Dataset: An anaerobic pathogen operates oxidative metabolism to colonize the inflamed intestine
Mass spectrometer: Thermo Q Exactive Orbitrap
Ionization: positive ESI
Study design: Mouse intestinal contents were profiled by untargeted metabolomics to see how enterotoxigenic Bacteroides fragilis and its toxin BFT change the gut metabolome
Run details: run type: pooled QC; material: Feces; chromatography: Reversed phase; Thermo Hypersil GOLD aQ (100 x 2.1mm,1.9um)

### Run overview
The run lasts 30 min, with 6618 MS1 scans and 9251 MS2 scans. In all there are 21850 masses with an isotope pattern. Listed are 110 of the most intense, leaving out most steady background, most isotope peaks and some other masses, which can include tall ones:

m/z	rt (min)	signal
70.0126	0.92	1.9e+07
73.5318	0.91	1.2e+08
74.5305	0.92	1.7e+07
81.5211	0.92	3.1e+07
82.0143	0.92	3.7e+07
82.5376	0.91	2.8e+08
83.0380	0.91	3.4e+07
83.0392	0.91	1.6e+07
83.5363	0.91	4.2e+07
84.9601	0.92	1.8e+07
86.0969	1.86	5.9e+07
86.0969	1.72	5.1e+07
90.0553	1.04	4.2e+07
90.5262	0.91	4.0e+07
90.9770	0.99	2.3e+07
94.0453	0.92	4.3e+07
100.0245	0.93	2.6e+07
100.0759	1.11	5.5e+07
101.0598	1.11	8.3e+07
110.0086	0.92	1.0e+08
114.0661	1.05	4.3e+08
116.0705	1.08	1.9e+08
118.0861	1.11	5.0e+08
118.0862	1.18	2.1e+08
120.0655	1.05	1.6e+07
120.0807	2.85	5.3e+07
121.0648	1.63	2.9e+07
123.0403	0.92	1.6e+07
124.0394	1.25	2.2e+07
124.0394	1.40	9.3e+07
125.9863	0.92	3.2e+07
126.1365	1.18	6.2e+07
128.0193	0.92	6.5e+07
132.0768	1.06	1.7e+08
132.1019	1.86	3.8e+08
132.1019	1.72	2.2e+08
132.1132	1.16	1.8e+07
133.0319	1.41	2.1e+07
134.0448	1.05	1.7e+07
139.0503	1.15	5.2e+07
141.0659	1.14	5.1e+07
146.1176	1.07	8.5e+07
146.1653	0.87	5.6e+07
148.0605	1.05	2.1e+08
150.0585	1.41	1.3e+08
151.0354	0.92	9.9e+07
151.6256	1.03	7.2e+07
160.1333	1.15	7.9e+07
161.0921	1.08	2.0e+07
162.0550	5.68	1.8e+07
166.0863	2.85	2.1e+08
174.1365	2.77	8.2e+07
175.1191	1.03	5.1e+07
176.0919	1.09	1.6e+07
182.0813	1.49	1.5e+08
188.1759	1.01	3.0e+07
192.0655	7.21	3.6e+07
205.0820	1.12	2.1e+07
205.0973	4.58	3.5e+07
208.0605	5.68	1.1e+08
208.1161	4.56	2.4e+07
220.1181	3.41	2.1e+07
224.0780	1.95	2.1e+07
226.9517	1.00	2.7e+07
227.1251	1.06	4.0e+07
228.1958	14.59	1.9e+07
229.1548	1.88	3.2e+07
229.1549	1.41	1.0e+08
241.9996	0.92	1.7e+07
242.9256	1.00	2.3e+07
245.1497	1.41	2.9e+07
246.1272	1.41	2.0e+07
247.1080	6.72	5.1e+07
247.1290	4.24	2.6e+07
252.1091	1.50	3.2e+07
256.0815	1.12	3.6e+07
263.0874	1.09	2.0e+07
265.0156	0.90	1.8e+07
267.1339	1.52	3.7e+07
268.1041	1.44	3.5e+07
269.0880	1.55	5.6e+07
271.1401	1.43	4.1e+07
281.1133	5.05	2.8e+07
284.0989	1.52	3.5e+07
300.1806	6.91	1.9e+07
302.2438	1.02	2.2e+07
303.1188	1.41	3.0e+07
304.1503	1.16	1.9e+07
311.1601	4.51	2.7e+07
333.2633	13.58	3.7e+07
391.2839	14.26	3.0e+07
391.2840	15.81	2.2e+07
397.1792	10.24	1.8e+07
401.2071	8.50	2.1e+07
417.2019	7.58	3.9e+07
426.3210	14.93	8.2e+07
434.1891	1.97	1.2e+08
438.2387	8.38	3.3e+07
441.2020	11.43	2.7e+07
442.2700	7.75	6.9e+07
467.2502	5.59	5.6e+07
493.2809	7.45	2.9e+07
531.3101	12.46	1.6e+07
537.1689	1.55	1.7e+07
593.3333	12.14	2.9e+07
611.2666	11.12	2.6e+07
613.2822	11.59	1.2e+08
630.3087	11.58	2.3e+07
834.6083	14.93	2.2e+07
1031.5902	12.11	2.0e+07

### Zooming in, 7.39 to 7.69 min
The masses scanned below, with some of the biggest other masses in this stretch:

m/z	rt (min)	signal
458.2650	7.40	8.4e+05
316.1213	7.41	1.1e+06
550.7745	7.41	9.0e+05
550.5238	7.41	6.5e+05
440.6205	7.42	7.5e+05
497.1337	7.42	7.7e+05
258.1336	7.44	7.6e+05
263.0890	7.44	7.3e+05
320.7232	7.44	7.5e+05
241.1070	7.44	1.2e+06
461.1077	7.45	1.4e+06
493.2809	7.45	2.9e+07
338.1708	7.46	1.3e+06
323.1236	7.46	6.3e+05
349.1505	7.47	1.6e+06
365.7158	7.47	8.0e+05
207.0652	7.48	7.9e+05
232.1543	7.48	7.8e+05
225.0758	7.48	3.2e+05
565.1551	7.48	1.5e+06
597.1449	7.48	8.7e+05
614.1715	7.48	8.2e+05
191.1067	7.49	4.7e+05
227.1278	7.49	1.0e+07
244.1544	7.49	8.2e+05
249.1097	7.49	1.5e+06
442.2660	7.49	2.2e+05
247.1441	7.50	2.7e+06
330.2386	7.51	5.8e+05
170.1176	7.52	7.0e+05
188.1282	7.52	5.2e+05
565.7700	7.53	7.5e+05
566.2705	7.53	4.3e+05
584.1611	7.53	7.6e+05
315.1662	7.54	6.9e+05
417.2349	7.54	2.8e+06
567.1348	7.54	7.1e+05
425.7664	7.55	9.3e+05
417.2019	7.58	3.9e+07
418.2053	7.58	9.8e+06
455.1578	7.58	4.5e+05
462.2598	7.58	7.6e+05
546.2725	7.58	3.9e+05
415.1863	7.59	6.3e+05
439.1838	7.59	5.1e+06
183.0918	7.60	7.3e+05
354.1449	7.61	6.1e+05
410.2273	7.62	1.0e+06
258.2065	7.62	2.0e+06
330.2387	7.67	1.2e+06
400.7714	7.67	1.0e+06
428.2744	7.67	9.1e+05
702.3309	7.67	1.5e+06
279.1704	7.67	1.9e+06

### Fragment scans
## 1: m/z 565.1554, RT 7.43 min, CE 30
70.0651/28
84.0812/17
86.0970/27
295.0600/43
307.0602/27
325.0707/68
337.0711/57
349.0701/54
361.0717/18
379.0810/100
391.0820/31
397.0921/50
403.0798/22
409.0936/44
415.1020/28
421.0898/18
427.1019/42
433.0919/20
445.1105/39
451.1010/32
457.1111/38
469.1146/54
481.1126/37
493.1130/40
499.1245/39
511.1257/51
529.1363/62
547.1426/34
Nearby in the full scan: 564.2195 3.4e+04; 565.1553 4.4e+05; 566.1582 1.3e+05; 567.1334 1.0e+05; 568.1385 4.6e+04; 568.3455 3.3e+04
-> By mass alone: 86.0970 C5H12N+, 84.0812 C5H10N+, 70.0651 C4H8N+. No confident formula. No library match.

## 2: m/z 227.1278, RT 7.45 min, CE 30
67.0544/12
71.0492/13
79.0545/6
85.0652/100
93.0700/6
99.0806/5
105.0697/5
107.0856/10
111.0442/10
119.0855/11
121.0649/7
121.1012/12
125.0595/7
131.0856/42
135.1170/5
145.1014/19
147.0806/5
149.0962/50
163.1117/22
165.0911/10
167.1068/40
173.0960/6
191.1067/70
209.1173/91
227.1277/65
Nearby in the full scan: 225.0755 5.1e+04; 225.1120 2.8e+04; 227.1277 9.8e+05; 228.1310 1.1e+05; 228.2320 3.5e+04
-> Formula C12H18O4, ion [M+H]+. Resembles 12-hydroxyjasmonic acid (C1(CC=CCCO)C(=O)CCC1CC(=O)O) but not peak for peak; possibly an isomer. Compound class: Lipids and lipid-like molecules / Fatty Acyls.
Peak formulas, by exact mass: 227.1277 C12H19O4+ (precursor); 209.1173 C12H17O3+; 191.1067 C12H15O2+; 173.0960 C12H13O+; 167.1068 C10H15O2+; 165.0911 C10H13O2+; 163.1117 C11H15O+; 149.0962 C10H13O+; 147.0806 C10H11O+; 145.1014 C11H13+; 131.0856 C10H11+; 125.0595 C7H9O2+; 119.0855 C9H11+; 111.0442 C6H7O2+; 105.0697 C8H9+; 93.0700 C7H9+; 85.0652 C5H9O+; 79.0545 C6H7+; 71.0492 C4H7O+; 67.0544 C5H7+

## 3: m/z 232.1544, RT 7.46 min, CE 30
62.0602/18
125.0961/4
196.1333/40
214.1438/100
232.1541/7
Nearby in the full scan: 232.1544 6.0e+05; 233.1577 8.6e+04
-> Ion formula C11H22NO4+; adduct and structure open. Class: Hydroxy acids and derivatives.
Peak formulas, by exact mass: 232.1541 C11H22NO4+ (precursor); 214.1438 C11H20NO3+; 196.1333 C11H18NO2+; 125.0961 C8H13O+; 62.0602 C2H8NO+

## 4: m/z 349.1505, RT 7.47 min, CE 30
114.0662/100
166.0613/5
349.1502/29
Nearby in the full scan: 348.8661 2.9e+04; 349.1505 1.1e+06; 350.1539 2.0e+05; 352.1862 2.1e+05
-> Tentative composition C16H21N4O5+.
Peak formulas, by exact mass: 349.1502 C16H21N4O5+ (precursor); 166.0613 C7H8N3O2+; 114.0662 C4H8N3O+

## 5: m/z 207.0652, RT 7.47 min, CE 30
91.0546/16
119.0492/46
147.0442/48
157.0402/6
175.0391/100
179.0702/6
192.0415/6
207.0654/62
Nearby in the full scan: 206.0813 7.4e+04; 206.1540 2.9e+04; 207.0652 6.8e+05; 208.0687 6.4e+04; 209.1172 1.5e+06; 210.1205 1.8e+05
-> Ion formula C11H11O4+; adduct and structure open. Class: Cinnamic acids and derivatives.
Peak formulas, by exact mass: 207.0654 C11H11O4+ (precursor); 179.0702 C10H11O3+; 175.0391 C10H7O3+; 147.0442 C9H7O2+; 119.0492 C8H7O+; 91.0546 C7H7+

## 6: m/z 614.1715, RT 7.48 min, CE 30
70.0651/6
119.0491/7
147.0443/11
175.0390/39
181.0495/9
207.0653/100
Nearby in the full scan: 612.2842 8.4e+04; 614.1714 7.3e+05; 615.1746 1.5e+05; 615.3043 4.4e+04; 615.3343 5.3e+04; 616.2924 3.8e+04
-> Ion formula C26H32NO16+; adduct and structure open.
Peak formulas, by exact mass: 207.0653 C11H11O4+; 181.0495 C9H9O4+; 175.0390 C10H7O3+; 147.0443 C9H7O2+; 119.0491 C8H7O+

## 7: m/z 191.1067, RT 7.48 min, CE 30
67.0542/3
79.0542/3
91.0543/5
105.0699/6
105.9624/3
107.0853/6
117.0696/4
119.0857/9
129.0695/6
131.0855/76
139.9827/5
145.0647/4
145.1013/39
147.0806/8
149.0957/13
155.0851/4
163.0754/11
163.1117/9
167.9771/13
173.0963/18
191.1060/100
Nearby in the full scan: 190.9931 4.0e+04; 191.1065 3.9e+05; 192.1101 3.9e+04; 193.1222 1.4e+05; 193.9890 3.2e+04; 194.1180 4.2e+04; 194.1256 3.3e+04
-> Elutes with scan 2, and the two masses fit one molecule, C12H18O4, as [M+H]+ there and [M+H-2H2O]+ here. So this ion is probably C12H15O2+.
Peak formulas, by exact mass: 191.1060 C12H15O2+ (precursor); 173.0963 C12H13O+; 163.1117 C11H15O+; 163.0754 C10H11O2+; 155.0851 C12H11+; 149.0957 C10H13O+; 147.0806 C10H11O+; 145.1013 C11H13+; 145.0647 C10H9O+; 131.0855 C10H11+; 129.0695 C10H9+; 119.0857 C9H11+; 117.0696 C9H9+; 107.0853 C8H11+; 105.0699 C8H9+; 91.0543 C7H7+; 79.0542 C6H7+; 67.0542 C5H7+

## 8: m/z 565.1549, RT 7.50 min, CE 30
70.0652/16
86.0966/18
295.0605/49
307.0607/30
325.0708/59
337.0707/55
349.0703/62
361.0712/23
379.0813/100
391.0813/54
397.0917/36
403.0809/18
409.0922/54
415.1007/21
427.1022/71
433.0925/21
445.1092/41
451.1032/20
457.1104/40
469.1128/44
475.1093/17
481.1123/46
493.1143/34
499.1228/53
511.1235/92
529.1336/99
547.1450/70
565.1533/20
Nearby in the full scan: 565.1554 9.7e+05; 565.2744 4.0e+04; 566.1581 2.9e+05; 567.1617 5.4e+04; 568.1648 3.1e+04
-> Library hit: Isoschaftoside; C26H28O14; [M+H]+; O=c1cc(-c2ccc(O)cc2)oc2c(C3OC(CO)C(O)C(O)C3O)c(O)c(C3OCC(O)C(O)C3O)c(O)c12. The spectrum does not separate it from Schaftoside (O=c1cc(-c2ccc(O)cc2)oc2c(C3OCC(O)C(O)C3O)c(O)c(C3OC(CO)C(O)C(O)C3O)c(O)c12). Compound class: Phenylpropanoids and polyketides > Flavonoids.
Peak formulas, by exact mass: 565.1533 C26H29O14+ (precursor); 547.1450 C26H27O13+; 529.1336 C26H25O12+; 511.1235 C26H23O11+; 499.1228 C25H23O11+; 493.1143 C26H21O10+; 481.1123 C25H21O10+; 475.1093 C19H23O14+; 469.1128 C24H21O10+; 451.1032 C24H19O9+; 433.0925 C24H17O8+; 427.1022 C22H19O9+; 403.0809 C23H15O7+; 397.0917 C21H17O8+; 337.0707 C19H13O6+; 325.0708 C18H13O6+; 307.0607 C18H11O5+; 295.0605 C17H11O5+

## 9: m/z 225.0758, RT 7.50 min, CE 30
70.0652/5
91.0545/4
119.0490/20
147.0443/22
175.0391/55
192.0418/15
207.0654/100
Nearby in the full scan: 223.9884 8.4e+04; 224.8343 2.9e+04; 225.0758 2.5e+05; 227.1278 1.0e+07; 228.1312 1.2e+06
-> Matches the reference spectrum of Sinapic acid. Formula C11H12O5, ion [M+H]+, structure COc1cc(C=CC(=O)O)cc(OC)c1O. Belongs to Cinnamic acids and derivatives.
Peak formulas, by exact mass: 207.0654 C11H11O4+; 192.0418 C10H8O4+•; 175.0391 C10H7O3+; 147.0443 C9H7O2+ coumaroyl acylium; 119.0490 C8H7O+; 91.0545 C7H7+ benzyl/tropylium

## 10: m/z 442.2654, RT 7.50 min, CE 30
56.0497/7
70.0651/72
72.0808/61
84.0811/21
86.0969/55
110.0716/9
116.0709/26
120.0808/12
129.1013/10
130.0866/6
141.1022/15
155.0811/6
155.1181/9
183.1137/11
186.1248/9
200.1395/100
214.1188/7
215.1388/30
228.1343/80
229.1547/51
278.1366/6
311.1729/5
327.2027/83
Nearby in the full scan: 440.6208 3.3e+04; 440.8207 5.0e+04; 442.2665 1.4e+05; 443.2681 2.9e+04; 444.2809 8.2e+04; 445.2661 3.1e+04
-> C20H36N5O6+; most likely C20H35N5O6 as [M+H]+. No structure assigned.
Peak formulas, by exact mass: 327.2027 C15H27N4O4+; 229.1547 C11H21N2O3+; 228.1343 C10H18N3O3+; 215.1388 C10H19N2O3+; 214.1188 C9H16N3O3+; 200.1395 C9H18N3O2+; 183.1137 C9H15N2O2+; 155.1181 C8H15N2O+; 155.0811 C7H11N2O2+; 141.1022 C7H13N2O+; 130.0866 C6H12NO2+; 120.0808 C8H10N+; 116.0709 C5H10NO2+; 110.0716 C5H8N3+; 86.0969 C5H12N+; 84.0811 C5H10N+; 72.0808 C4H10N+; 70.0651 C4H8N+; 56.0497 C3H6N+

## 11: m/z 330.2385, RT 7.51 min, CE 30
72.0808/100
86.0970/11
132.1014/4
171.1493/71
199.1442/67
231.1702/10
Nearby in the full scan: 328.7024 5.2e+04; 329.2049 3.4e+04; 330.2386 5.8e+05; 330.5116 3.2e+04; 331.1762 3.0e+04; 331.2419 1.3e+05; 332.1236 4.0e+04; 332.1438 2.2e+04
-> C16H32N3O4+; most likely C16H31N3O4 as [M+H]+. No structure assigned.
Peak formulas, by exact mass: 231.1702 C11H23N2O3+; 199.1442 C10H19N2O2+; 171.1493 C9H19N2O+; 132.1014 C6H14NO2+; 86.0970 C5H12N+; 72.0808 C4H10N+
Possible structures for C16H31N3O4 [M+H]+ (probability): Val-Val-Leu, CC(C)CC(NC(=O)C(NC(=O)C(N)C(C)C)C(C)C)C(=O)O, p=29%; Val-Val-Ile, CCC(C)C(NC(=O)C(NC(=O)C(N)C(C)C)C(C)C)C(=O)O, p=18%; other, p=53%

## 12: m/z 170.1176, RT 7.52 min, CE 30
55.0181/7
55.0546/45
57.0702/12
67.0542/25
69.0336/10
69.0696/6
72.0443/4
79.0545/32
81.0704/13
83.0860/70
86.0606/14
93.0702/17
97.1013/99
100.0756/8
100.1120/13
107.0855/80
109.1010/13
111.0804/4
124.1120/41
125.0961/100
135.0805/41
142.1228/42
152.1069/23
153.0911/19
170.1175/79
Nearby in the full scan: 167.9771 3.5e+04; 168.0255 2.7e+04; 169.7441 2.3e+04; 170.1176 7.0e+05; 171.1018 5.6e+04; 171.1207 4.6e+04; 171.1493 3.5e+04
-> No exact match. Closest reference: Azelaic acid, O=C(O)CCCCCCCC(=O)O ([M+H-H2O]+ 171.1016), shifted by -0.9840 (+HN -O). That gives C9H16NO2+. The formula is firmer than the structure.
Peak formulas, by exact mass: 170.1175 C9H16NO2+ (precursor); 135.0805 C9H11O+; 125.0961 C8H13O+; 124.1120 C8H14N+; 111.0804 C7H11O+; 107.0855 C8H11+; 100.1120 C6H14N+; 97.1013 C7H13+; 93.0702 C7H9+; 86.0606 C4H8NO+; 83.0860 C6H11+; 81.0704 C6H9+; 79.0545 C6H7+; 72.0443 C3H6NO+; 69.0696 C5H9+; 69.0336 C4H5O+; 67.0542 C5H7+; 55.0546 C4H7+; 55.0181 C3H3O+

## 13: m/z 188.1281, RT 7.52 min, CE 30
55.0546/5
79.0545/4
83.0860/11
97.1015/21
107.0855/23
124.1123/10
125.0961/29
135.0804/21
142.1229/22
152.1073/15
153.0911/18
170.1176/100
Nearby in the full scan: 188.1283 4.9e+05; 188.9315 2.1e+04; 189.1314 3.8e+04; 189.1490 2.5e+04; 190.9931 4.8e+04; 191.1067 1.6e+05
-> Tentatively 9-amino-9-oxononanoic acid, NC(=O)CCCCCCCC(=O)O (C9H17NO3, [M+H]+). Class: Fatty Acyls.
Peak formulas, by exact mass: 170.1176 C9H16NO2+; 153.0911 C9H13O2+; 152.1073 C9H14NO+; 142.1229 C8H16NO+; 135.0804 C9H11O+; 125.0961 C8H13O+; 124.1123 C8H14N+; 107.0855 C8H11+; 97.1015 C7H13+; 83.0860 C6H11+; 79.0545 C6H7+; 55.0546 C4H7+
Possible structures for C9H17NO3 [M+H]+ (probability): 9-amino-9-oxononanoic acid, NC(=O)CCCCCCCC(=O)O, p=53%; 8-amino-7-oxononanoic acid, CC(N)C(=O)CCCCCC(=O)O, p=7%; 8-amino-2-methyl-8-oxooctanoic acid, CC(CCCCCC(N)=O)C(=O)O, p=5%; other, p=35%

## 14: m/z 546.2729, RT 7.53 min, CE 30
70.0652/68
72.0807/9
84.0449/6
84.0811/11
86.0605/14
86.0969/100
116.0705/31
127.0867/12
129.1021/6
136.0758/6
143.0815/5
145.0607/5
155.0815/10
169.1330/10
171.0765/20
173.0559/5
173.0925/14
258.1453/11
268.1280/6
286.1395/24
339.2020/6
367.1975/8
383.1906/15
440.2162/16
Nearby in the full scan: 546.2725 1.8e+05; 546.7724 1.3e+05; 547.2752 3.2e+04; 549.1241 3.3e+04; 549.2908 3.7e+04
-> Tentative composition C26H44NO9S+. The call may need more than this one scan.
Peak formulas, by exact mass: 383.1906 C23H29NO2S+•; 367.1975 C16H31O9+; 339.2020 C15H31O8+; 286.1395 C18H22OS+•; 136.0758 C8H10NO+; 116.0705 C5H10NO2+; 86.0969 C5H12N+; 86.0605 C4H8NO+; 84.0811 C5H10N+; 84.0449 C4H6NO+; 72.0807 C4H10N+; 70.0652 C4H8N+
Possible structures for C26H43NO9S [M+H]+ (probability): CC(CCC(=O)NCC(=O)O)C1CCC2C3C(O)CC4CC(OS(=O)(=O)O)CCC4(C)C3CC(O)C12C, p=14%; CC(CCC(=O)NCC(=O)O)C1CCC2C3C(OS(=O)(=O)O)CC4CC(O)CCC4(C)C3CC(O)C12C, p=4%; other, p=82%

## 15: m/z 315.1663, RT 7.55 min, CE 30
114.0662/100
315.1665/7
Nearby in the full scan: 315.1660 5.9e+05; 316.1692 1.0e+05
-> C13H23N4O5+; most likely C13H22N4O5 as [M+H]+. No structure assigned.
Peak formulas, by exact mass: 315.1665 C13H23N4O5+ (precursor); 114.0662 C4H8N3O+

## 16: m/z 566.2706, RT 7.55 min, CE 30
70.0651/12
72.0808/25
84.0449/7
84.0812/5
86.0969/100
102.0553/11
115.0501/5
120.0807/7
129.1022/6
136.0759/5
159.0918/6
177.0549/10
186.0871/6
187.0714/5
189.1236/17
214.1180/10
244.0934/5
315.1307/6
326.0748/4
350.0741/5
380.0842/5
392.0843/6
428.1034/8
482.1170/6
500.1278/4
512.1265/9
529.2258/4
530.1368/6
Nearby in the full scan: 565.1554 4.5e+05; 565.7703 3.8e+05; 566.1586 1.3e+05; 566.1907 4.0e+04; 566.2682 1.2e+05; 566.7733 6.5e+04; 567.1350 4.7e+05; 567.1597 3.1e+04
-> By mass alone: 159.0918 C10H11N2+, 129.1022 C6H13N2O+, 120.0807 C8H10N+, 102.0553 C4H8NO2+, 86.0969 C5H12N+, 84.0449 C4H6NO+, 72.0808 C4H10N+, 70.0651 C4H8N+. Formula candidates: C27H40N3O10+, score 0.29. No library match. The spectrum may be mixed.

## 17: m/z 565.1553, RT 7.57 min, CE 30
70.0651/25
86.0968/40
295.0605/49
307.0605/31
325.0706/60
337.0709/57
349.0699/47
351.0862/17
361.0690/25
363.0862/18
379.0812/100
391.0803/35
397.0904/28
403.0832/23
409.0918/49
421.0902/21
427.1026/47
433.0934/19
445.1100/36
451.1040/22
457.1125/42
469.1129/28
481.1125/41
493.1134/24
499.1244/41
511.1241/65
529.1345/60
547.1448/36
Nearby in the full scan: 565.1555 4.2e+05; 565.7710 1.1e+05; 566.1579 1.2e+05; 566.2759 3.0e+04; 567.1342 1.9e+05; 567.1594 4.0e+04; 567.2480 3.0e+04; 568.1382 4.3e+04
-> C26H28O14, seen as [M+H]+. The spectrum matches Isoschaftoside, O=c1cc(-c2ccc(O)cc2)oc2c(C3OC(CO)C(O)C(O)C3O)c(O)c(C3OCC(O)C(O)C3O)c(O)c12 (MSI level 2). Alternative with the same formula: Schaftoside (O=c1cc(-c2ccc(O)cc2)oc2c(C3OCC(O)C(O)C3O)c(O)c(C3OC(CO)C(O)C(O)C3O)c(O)c12). (Flavonoids).
Peak formulas, by exact mass: 547.1448 C26H27O13+; 529.1345 C26H25O12+; 511.1241 C26H23O11+; 499.1244 C25H23O11+; 493.1134 C26H21O10+; 481.1125 C25H21O10+; 469.1129 C24H21O10+; 457.1125 C23H21O10+; 451.1040 C24H19O9+; 433.0934 C24H17O8+; 427.1026 C22H19O9+; 351.0862 C20H15O6+; 337.0709 C19H13O6+; 325.0706 C18H13O6+; 307.0605 C18H11O5+; 295.0605 C17H11O5+

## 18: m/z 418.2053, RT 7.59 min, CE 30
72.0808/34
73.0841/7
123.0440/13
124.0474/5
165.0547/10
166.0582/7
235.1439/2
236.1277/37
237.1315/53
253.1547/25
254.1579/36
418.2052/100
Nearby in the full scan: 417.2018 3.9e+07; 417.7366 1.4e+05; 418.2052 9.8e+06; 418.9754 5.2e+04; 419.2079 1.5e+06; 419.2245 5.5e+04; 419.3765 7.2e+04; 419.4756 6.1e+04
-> C22H29N2O6+; most likely C22H28N2O6 as [M+H]+. No structure assigned. Class: Phenols. The selected precursor is its M+1 isotope peak.

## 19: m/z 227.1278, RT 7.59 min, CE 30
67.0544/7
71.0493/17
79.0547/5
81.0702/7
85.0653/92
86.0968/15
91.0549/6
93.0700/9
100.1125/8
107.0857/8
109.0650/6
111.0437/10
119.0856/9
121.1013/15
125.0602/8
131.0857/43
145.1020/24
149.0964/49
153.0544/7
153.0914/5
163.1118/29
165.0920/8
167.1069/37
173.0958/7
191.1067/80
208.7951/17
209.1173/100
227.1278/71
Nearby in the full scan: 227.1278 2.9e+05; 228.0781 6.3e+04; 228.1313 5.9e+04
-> Losses from the precursor: H2O to 209.1173, 2 H2O to 191.1067, C2H4O2 to 167.1069, CH2O2 + H2O to 163.1118. By mass alone: 167.1069 C10H15O2+, 163.1118 C11H15O+, 153.0544 C8H9O3+, 149.0964 C10H13O+, 125.0602 C7H9O2+, 121.1013 C9H13+, 119.0856 C9H11+, 111.0437 C6H7O2+, 109.0650 C7H9O+, 107.0857 C8H11+, 93.0700 C7H9+, 86.0968 C5H12N+, 85.0653 C5H9O+, 81.0702 C6H9+, 71.0493 C4H7O+, 67.0544 C5H7+. No confident formula. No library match.

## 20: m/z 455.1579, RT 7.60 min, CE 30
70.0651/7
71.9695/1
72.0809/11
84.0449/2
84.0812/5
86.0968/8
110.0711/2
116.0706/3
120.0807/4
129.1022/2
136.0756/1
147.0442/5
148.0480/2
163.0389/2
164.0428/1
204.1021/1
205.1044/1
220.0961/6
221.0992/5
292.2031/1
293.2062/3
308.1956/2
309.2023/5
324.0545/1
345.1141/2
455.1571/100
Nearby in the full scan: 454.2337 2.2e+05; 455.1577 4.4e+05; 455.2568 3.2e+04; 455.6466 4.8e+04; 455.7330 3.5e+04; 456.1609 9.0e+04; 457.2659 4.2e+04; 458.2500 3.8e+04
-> C22H28KN2O6+; most likely C22H28N2O6 as [M+K]+. No structure assigned. Class: Phenols. Another ion of the same compound would help confirm this.
Peak formulas, by exact mass: 455.1571 C22H28KN2O6+ (precursor); 324.0545 C20H13KO2+•; 220.0961 C12H14NO3+; 204.1021 C12H14NO2+; 163.0389 C9H7O3+; 147.0442 C9H7O2+; 136.0756 C8H10NO+; 129.1022 C6H13N2O+; 120.0807 C8H10N+; 116.0706 C5H10NO2+; 86.0968 C5H12N+; 84.0812 C5H10N+; 84.0449 C4H6NO+; 72.0809 C4H10N+; 70.0651 C4H8N+

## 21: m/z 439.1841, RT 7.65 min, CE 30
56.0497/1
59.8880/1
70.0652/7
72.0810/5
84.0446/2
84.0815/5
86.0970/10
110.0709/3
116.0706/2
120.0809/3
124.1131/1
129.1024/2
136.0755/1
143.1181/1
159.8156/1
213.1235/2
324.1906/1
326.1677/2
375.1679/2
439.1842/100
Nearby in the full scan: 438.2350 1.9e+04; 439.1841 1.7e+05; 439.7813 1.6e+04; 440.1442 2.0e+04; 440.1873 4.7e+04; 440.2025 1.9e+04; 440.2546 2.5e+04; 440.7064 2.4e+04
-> Elutes with scan 20, and the two masses fit one molecule, C22H28N2O6, as [M+K]+ there and [M+Na]+ here. That would make the ion C22H28N2NaO6+.
Peak formulas, by exact mass: 439.1842 C22H28N2NaO6+ (precursor); 375.1679 C21H24N2NaO3+; 213.1235 C10H17N2O3+; 143.1181 C7H15N2O+; 136.0755 C8H10NO+; 129.1024 C6H13N2O+; 124.1131 C8H14N+; 120.0809 C8H10N+; 116.0706 C5H10NO2+; 86.0970 C5H12N+; 84.0815 C5H10N+; 84.0446 C4H6NO+; 72.0810 C4H10N+; 70.0652 C4H8N+; 56.0497 C3H6N+

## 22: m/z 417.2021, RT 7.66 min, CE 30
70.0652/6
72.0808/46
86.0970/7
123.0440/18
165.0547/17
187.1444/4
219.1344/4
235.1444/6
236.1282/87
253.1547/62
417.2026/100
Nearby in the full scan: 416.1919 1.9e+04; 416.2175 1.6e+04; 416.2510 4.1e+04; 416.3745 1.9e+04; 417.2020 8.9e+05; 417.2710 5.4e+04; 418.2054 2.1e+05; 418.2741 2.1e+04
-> Elutes with scan 20, and the two masses fit one molecule, C22H28N2O6, as [M+K]+ there and [M+H]+ here. So this ion is probably C22H29N2O6+.
Peak formulas, by exact mass: 417.2026 C22H29N2O6+ (precursor); 253.1547 C13H21N2O3+; 236.1282 C13H18NO3+; 235.1444 C13H19N2O2+; 219.1344 C9H19N2O4+; 187.1444 C9H19N2O2+; 165.0547 C9H9O3+; 123.0440 C7H7O2+; 86.0970 C5H12N+; 72.0808 C4H10N+; 70.0652 C4H8N+
Possible structures for C22H28N2O6 [M+H]+ (probability): O=C(CCc1ccc(O)c(O)c1)NCCCCNC(=O)CCc1ccc(O)c(O)c1 (in silico), p=20%; O=C(CCc1ccc(O)cc1O)NCCCCNC(=O)CCc1ccc(O)cc1O, p=4%; other, p=76%

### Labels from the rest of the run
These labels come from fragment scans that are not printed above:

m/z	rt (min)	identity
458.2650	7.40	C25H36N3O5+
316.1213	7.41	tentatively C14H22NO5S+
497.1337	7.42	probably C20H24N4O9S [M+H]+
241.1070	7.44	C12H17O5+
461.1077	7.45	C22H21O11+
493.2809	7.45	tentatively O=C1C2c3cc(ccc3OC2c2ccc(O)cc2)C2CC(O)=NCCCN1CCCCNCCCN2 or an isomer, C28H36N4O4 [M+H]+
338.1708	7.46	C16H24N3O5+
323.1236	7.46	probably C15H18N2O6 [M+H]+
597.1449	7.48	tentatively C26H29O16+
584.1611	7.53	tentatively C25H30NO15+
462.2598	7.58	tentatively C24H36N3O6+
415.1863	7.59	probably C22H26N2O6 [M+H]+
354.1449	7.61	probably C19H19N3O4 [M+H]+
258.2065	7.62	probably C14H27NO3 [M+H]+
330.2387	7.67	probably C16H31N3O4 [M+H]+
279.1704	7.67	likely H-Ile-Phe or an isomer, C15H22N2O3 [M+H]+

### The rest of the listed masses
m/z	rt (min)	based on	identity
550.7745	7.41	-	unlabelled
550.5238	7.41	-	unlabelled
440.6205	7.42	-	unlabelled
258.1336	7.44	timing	probably [M+NH4]+ of the molecule that gives 241.1070 (C12H16O5)
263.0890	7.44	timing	probably [M+Na]+ of the molecule that gives 241.1070 (C12H16O5)
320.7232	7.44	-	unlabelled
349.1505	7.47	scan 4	tentatively C16H21N4O5+
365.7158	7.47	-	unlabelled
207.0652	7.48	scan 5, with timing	probably [M+H-H2O]+ of the molecule that gives 225.0758 (putatively Sinapic acid)
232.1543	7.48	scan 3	C11H22NO4+
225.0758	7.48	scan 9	putatively Sinapic acid, C11H12O5 [M+H]+
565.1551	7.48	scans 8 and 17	putatively Isoschaftoside or an isomer, C26H28O14 [M+H]+
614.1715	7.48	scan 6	C26H32NO16+
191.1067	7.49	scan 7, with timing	probably [M+H-2H2O]+ of the molecule that gives 227.1278 (tentatively 12-hydroxyjasmonic acid or an isomer)
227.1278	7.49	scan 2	tentatively 12-hydroxyjasmonic acid or an isomer, C12H18O4 [M+H]+
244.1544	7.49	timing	probably [M+NH4]+ of the molecule that gives 227.1278 (tentatively 12-hydroxyjasmonic acid or an isomer)
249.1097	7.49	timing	probably [M+Na]+ of the molecule that gives 227.1278 (tentatively 12-hydroxyjasmonic acid or an isomer)
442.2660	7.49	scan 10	probably C20H35N5O6 [M+H]+
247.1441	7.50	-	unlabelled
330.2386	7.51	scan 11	probably C16H31N3O4 [M+H]+
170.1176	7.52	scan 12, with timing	probably [M+H-H2O]+ of the molecule that gives 188.1282 (tentatively 9-amino-9-oxononanoic acid)
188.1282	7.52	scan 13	tentatively 9-amino-9-oxononanoic acid, C9H17NO3 [M+H]+
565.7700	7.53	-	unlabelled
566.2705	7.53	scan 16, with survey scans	probably an isotope peak of 565.7700
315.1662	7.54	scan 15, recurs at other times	probably C13H22N4O5 [M+H]+ (perhaps background, or a peak's tail)
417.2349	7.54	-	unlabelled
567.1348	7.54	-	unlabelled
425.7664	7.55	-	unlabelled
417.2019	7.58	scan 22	probably C22H28N2O6 [M+H]+
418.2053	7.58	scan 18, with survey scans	probably an isotope peak of 417.2019
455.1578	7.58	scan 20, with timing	probably [M+K]+ of the molecule that gives 417.2019 (C22H28N2O6)
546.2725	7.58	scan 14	tentatively C26H44NO9S+
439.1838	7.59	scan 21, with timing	probably [M+Na]+ of the molecule that gives 417.2019 (C22H28N2O6)
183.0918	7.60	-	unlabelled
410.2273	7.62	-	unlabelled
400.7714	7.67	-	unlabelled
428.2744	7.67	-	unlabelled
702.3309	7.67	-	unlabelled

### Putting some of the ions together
- At 7.44 min, 3 masses probably come from one molecule, C12H16O5: 241.1070 [M+H]+, 263.0890 [M+Na]+ and 258.1336 [M+NH4]+.
- At 7.48 min, 2 masses probably come from one molecule, putatively Sinapic acid (C11H12O5): 225.0758 [M+H]+ and 207.0652 [M+H-H2O]+.
- At 7.49 min, 4 masses probably come from one molecule, tentatively 12-hydroxyjasmonic acid or an isomer (C12H18O4): 227.1278 [M+H]+, 249.1097 [M+Na]+, 244.1544 [M+NH4]+ and 191.1067 [M+H-2H2O]+.
- At 7.52 min, 2 masses probably come from one molecule, tentatively 9-amino-9-oxononanoic acid (C9H17NO3): 188.1282 [M+H]+ and 170.1176 [M+H-H2O]+.
- At 7.58 min, 3 masses probably come from one molecule, C22H28N2O6: 417.2019 [M+H]+, 439.1838 [M+Na]+ and 455.1578 [M+K]+.